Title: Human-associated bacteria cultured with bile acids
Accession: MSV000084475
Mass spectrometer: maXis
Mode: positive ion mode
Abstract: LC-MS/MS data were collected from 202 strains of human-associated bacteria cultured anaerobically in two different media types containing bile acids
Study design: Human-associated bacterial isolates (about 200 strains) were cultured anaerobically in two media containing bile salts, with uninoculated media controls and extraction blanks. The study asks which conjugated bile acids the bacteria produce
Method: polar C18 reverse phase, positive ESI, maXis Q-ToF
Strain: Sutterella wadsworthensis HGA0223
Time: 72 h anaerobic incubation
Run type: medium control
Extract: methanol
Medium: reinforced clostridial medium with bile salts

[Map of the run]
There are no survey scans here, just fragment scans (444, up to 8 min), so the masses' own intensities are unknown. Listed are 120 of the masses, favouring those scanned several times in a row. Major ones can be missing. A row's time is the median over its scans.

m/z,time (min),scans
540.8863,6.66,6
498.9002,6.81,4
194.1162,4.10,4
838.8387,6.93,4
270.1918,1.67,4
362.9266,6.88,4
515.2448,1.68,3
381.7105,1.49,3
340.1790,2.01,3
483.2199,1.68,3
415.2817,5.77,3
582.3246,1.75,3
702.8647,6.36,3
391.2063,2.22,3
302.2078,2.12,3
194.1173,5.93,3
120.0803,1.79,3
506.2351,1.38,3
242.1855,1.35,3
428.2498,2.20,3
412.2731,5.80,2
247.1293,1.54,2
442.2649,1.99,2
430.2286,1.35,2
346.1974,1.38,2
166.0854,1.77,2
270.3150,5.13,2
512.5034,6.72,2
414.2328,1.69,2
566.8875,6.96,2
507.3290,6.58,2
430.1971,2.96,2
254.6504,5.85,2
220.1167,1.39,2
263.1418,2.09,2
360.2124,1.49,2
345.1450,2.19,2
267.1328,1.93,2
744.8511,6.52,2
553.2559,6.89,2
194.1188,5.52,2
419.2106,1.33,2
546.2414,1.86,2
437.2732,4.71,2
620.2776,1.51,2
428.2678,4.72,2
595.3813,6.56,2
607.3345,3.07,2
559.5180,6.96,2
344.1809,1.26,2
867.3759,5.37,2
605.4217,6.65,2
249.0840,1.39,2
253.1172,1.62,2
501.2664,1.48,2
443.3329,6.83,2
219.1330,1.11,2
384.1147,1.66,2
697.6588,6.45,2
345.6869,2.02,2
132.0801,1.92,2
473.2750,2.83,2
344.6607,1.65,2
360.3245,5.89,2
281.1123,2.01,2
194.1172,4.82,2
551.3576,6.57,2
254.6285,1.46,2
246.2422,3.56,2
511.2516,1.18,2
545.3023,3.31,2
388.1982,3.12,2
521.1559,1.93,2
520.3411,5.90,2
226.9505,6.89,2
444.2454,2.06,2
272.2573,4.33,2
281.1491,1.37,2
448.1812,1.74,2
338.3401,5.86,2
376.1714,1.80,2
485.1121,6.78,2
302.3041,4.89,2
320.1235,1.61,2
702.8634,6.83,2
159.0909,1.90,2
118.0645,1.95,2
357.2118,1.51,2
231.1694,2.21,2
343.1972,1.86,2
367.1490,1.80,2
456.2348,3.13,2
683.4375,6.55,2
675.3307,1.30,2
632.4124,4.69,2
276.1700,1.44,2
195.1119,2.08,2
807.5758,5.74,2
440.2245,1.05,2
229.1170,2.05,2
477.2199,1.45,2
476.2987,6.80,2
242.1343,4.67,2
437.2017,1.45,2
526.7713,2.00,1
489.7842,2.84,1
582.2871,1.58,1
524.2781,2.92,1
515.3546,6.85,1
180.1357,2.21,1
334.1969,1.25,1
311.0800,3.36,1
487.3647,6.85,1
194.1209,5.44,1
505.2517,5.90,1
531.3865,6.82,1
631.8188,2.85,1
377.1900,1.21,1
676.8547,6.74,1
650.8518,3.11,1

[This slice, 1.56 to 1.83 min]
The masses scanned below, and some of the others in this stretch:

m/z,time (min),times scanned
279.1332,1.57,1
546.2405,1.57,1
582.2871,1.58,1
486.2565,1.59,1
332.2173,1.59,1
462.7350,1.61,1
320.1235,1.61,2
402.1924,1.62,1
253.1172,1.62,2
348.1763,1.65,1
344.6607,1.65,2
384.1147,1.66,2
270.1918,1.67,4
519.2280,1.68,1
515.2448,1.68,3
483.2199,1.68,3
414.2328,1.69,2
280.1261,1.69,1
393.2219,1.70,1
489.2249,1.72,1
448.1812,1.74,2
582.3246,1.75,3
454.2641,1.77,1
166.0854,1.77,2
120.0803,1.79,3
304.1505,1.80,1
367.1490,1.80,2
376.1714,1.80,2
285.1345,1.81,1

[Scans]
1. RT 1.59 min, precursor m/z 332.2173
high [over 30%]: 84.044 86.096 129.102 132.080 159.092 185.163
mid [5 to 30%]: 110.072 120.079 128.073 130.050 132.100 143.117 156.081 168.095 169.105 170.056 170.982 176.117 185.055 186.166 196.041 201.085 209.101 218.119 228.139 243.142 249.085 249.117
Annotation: Ion formula probably C15H30N3O5+.

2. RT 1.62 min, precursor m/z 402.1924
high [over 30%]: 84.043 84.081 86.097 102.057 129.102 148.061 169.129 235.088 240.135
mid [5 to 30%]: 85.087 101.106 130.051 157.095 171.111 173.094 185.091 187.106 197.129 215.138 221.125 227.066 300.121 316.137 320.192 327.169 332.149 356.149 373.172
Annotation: Precursor loses C2H6O to 356.149. Low-mass fragments fit 129.102 C6H13N2O+, 101.106 C5H13N2+, 84.081 C5H10N+, 84.043 C4H6NO+.

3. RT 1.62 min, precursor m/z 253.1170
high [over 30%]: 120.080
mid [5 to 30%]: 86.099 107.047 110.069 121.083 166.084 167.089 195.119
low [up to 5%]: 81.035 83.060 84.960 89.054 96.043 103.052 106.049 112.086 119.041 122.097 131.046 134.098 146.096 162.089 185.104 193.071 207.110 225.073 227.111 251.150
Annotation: Tentatively Ser-phe, NC(CO)C(=O)NC(Cc1ccccc1)C(=O)O or a related isomer (C12H16N2O4, [M+H]+). (p = 0.63). Class: Carboxylic acids and derivatives.
Peak assignments:
83.060: C4H7N2+
120.080: C8H10N+

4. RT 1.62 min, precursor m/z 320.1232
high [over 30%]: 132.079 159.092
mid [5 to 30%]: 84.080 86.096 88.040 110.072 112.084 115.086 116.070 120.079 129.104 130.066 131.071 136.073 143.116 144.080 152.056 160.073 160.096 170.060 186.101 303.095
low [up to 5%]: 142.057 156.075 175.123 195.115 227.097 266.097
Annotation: C15H18N3O5+; most likely C15H17N3O5 as [M+H]+. No structure assigned. (p = 0.74). Class: Carboxylic acids and derivatives.
Possible structures for C15H17N3O5 [M+H]+ (probability):
Tryptophyl-Aspartate, NC(Cc1c[nH]c2ccccc12)C(=O)NC(CC(=O)O)C(=O)O (39%)
aspartyltryptophan, NC(CC(=O)O)C(=O)NC(Cc1c[nH]c2ccccc12)C(=O)O (4%)
something else (57%)
Peak assignments:
84.080: C5H10N+
86.096: C5H12N+
115.086: C5H11N2O+
116.070: C5H10NO2+
130.066: C9H8N+
144.080: C10H10N+
159.092: C10H11N2+
170.060: C11H8NO+
175.123: C11H15N2+

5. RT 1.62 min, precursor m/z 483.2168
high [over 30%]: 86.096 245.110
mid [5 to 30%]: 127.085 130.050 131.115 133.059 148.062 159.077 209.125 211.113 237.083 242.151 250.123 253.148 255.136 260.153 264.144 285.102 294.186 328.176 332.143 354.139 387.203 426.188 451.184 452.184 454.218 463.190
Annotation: Low-mass fragments fit 130.050 C5H8NO3+, 86.096 C5H12N+.

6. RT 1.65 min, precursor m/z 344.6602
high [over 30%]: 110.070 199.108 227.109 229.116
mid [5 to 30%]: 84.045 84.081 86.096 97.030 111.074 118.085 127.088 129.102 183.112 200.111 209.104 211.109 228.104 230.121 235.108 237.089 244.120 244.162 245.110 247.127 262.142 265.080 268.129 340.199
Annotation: Low-mass fragments fit 118.085 C5H12NO2+, 86.096 C5H12N+, 84.081 C5H10N+, 84.045 C4H6NO+.

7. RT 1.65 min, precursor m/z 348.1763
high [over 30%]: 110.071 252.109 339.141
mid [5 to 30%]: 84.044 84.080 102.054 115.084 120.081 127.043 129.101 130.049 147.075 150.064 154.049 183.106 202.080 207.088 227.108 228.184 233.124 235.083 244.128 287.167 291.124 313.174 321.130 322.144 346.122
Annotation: Ion formula probably C14H26N3O7+. A better scan would help confirm this. (p = 0.71).
Peak assignments:
84.044: C4H6NO+
84.080: C5H10N+
102.054: C4H8NO2+
110.071: C5H8N3+
120.081: C8H10N+
129.101: C6H13N2O+
130.049: C5H8NO3+
147.075: C5H11N2O3+
154.049: C7H8NO3+
207.088: C11H13NO3+•
235.083: C12H13NO4+•
244.128: C10H18N3O4+
252.109: C12H16N2O4+•

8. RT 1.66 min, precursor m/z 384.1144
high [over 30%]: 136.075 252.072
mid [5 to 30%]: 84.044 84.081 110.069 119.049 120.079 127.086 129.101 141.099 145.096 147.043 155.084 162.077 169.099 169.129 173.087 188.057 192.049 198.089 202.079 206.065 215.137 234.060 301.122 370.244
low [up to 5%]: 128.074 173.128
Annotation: [M+H]+ of C14H17N5O8, probably S-N6-succinyladenosine, O=C(O)CC(Nc1ncnc2c1ncn2C1OC(CO)C(O)C1O)C(=O)O. (p = 0.76).
Possible structures for C14H17N5O8 [M+H]+ (probability):
S-N6-succinyladenosine, O=C(O)CC(Nc1ncnc2c1ncn2C1OC(CO)C(O)C1O)C(=O)O (76%)
something else (24%)
Peak assignments:
84.044: C4H6NO+
84.081: C5H10N+
119.049: C8H7O+
127.086: C6H11N2O+
129.101: C6H13N2O+
136.075: C8H10NO+
145.096: C6H13N2O2+
147.043: C9H7O2+
162.077: C7H8N5+
192.049: C6H10NO6+
206.065: C7H12NO6+
234.060: C8H12NO7+
252.072: C9H10N5O4+

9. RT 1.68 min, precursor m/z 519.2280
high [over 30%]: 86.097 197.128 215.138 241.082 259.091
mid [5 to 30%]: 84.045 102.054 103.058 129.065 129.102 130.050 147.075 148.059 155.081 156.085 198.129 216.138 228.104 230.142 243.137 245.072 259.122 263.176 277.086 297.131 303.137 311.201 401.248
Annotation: C21H35N4O11+; most likely C21H34N4O11 as [M+H]+. No structure assigned. (p = 0.90). Class: Polypeptides.
Possible structures for C21H34N4O11 [M+H]+ (probability):
CC(C)CC(NC(=O)C(N)CCC(=O)O)C(=O)NC(CCC(=O)O)C(=O)NC(CCC(=O)O)C(=O)O (in silico) (9%)
CCC(C)C(NC(=O)C(N)CCC(=O)O)C(=O)NC(CCC(=O)O)C(=O)NC(CCC(=O)O)C(=O)O (in silico) (4%)
something else (87%)
Peak assignments:
84.045: C4H6NO+
86.097: C5H12N+
102.054: C4H8NO2+
129.065: C5H9N2O2+
129.102: C6H13N2O+
130.050: C5H8NO3+
147.075: C5H11N2O3+
155.081: C7H11N2O2+
197.128: C10H17N2O2+
215.138: C10H19N2O3+
216.138: C14H18NO+
230.142: C14H18N2O+•
241.082: C10H13N2O5+
243.137: C16H19O2+
259.091: C10H15N2O6+
259.122: C18H15N2+
263.176: C15H23N2O2+

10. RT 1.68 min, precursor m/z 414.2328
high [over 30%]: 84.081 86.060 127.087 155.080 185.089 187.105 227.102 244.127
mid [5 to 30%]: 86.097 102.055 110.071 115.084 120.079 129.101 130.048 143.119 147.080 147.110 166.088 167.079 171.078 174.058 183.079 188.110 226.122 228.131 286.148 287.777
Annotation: Ion formula probably C18H32N5O6+. A better scan would help confirm this. (p = 0.79).
Peak assignments:
84.081: C5H10N+
86.060: C4H8NO+
86.097: C5H12N+
102.055: C4H8NO2+
110.071: C5H8N3+
127.087: C6H11N2O+
129.101: C6H13N2O+
147.080: C10H11O+
155.080: C5H9N5O+•
171.078: C10H9N3+•
185.089: C6H11N5O2+•
226.122: C15H16NO+
227.102: C10H15N2O4+

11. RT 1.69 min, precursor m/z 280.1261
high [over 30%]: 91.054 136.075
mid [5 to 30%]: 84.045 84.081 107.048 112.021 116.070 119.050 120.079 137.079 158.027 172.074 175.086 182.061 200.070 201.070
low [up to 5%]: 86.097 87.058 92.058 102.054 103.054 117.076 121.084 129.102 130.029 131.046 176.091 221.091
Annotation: Low-mass fragments fit 116.070 C5H10NO2+, 91.054 C7H7+, 84.081 C5H10N+, 84.045 C4H6NO+.

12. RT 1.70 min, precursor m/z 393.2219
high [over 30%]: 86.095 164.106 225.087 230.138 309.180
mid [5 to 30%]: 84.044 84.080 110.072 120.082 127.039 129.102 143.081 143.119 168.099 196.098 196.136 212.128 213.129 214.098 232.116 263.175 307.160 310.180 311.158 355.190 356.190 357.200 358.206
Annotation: Ion formula probably C17H33N2O8+. A better scan would help confirm this. (p = 0.76).
Peak assignments:
84.044: C4H6NO+
84.080: C5H10N+
86.095: C5H12N+
127.039: C6H7O3+
129.102: C6H13N2O+
143.081: C6H11N2O2+
164.106: C10H14NO+
196.098: C13H12N2+•
212.128: C11H18NO3+
214.098: C14H14O2+•
230.138: C11H20NO4+
232.116: C10H18NO5+
263.175: C15H23N2O2+
309.180: C16H25N2O4+
311.158: C15H23N2O5+
357.200: C17H29N2O6+ loss of 2 H2O

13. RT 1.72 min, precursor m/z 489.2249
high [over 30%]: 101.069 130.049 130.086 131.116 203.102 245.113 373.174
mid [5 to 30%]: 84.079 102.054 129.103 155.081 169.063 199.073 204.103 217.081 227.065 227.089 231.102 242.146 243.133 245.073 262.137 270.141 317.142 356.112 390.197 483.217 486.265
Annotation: Possibly a dimer of the ion at 245.113. Low-mass fragments fit 130.086 C6H12NO2+, 130.049 C5H8NO3+, 129.103 C6H13N2O+, 102.054 C4H8NO2+.

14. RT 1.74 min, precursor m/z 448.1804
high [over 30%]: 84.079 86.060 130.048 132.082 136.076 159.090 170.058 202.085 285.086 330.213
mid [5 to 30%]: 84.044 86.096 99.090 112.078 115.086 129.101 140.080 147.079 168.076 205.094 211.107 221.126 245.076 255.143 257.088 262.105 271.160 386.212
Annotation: Ion formula probably C20H26N5O7+. A better scan would help confirm this. (p = 0.69).
Possible structures for C20H25N5O7 [M+H]+ (probability):
NC(=O)CCC(NC(=O)C(CC(=O)O)NC(=O)C(N)Cc1c[nH]c2ccccc12)C(=O)O (13%)
NC(=O)CC(NC(=O)C(CCC(=O)O)NC(=O)C(N)Cc1c[nH]c2ccccc12)C(=O)O (4%)
NC(=O)CCC(NC(=O)C(Cc1c[nH]c2ccccc12)NC(=O)C(N)CC(=O)O)C(=O)O (3%)
something else (80%)
Peak assignments:
84.044: C4H6NO+
86.060: C4H8NO+
86.096: C5H12N+
115.086: C5H11N2O+
129.101: C6H13N2O+
136.076: C8H10NO+
147.079: C8H9N3+•
159.090: C10H11N2+
168.076: C7H10N3O2+
202.085: C12H12NO2+
211.107: C10H15N2O3+
245.076: C9H13N2O6+
257.088: C9H13N4O5+
285.086: C15H13N2O4+

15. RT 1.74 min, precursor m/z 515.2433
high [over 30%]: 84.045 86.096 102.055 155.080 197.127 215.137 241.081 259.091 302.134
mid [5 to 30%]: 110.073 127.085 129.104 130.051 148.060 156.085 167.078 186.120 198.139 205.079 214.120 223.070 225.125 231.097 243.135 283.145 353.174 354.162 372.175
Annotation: Ion formula probably C21H35N6O9+. (p = 0.53).
Peak assignments:
84.045: C4H6NO+
86.096: C5H12N+
102.055: C4H8NO2+
148.060: C5H10NO4+
155.080: C7H11N2O2+
197.127: C10H17N2O2+
215.137: C10H19N2O3+
223.070: C10H11N2O4+
225.125: C14H15N3+•
243.135: C12H15N6+
259.091: C10H15N2O6+
283.145: C17H19N2O2+
302.134: C12H20N3O6+
353.174: C20H23N3O3+•
372.175: C16H26N3O7+

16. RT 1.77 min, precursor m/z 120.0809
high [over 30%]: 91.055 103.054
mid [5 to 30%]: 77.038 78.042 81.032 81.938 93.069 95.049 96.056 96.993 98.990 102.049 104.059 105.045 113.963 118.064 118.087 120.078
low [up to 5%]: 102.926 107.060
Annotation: The ion is C8H10N+. A better scan would help confirm this.

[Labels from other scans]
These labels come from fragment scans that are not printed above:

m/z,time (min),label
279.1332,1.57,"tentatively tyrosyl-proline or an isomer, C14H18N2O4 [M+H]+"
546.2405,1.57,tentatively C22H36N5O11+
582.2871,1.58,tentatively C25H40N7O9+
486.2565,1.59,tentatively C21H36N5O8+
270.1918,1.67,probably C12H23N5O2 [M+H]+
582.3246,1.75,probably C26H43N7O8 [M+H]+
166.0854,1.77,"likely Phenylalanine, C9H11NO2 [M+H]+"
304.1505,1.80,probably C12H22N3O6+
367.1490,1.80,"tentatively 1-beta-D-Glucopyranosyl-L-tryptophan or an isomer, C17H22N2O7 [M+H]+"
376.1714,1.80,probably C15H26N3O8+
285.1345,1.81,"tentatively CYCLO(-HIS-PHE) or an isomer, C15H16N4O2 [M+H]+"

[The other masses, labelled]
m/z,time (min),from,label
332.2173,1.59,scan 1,tentatively C15H30N3O5+
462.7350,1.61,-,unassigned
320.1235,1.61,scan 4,probably C15H17N3O5 [M+H]+
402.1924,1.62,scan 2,unassigned
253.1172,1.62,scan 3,"tentatively Ser-phe or an isomer, C12H16N2O4 [M+H]+"
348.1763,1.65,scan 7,tentatively C14H26N3O7+
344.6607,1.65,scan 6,unassigned
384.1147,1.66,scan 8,"likely S-N6-succinyladenosine, C14H17N5O8 [M+H]+"
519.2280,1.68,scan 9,probably C21H34N4O11 [M+H]+
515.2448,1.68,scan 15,tentatively C21H35N6O9+
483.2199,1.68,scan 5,unassigned
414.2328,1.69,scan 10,tentatively C18H32N5O6+
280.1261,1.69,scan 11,unassigned
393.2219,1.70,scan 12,tentatively C17H33N2O8+
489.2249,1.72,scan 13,unassigned
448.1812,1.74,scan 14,tentatively C20H26N5O7+
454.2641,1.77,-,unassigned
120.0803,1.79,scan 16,probably C8H10N+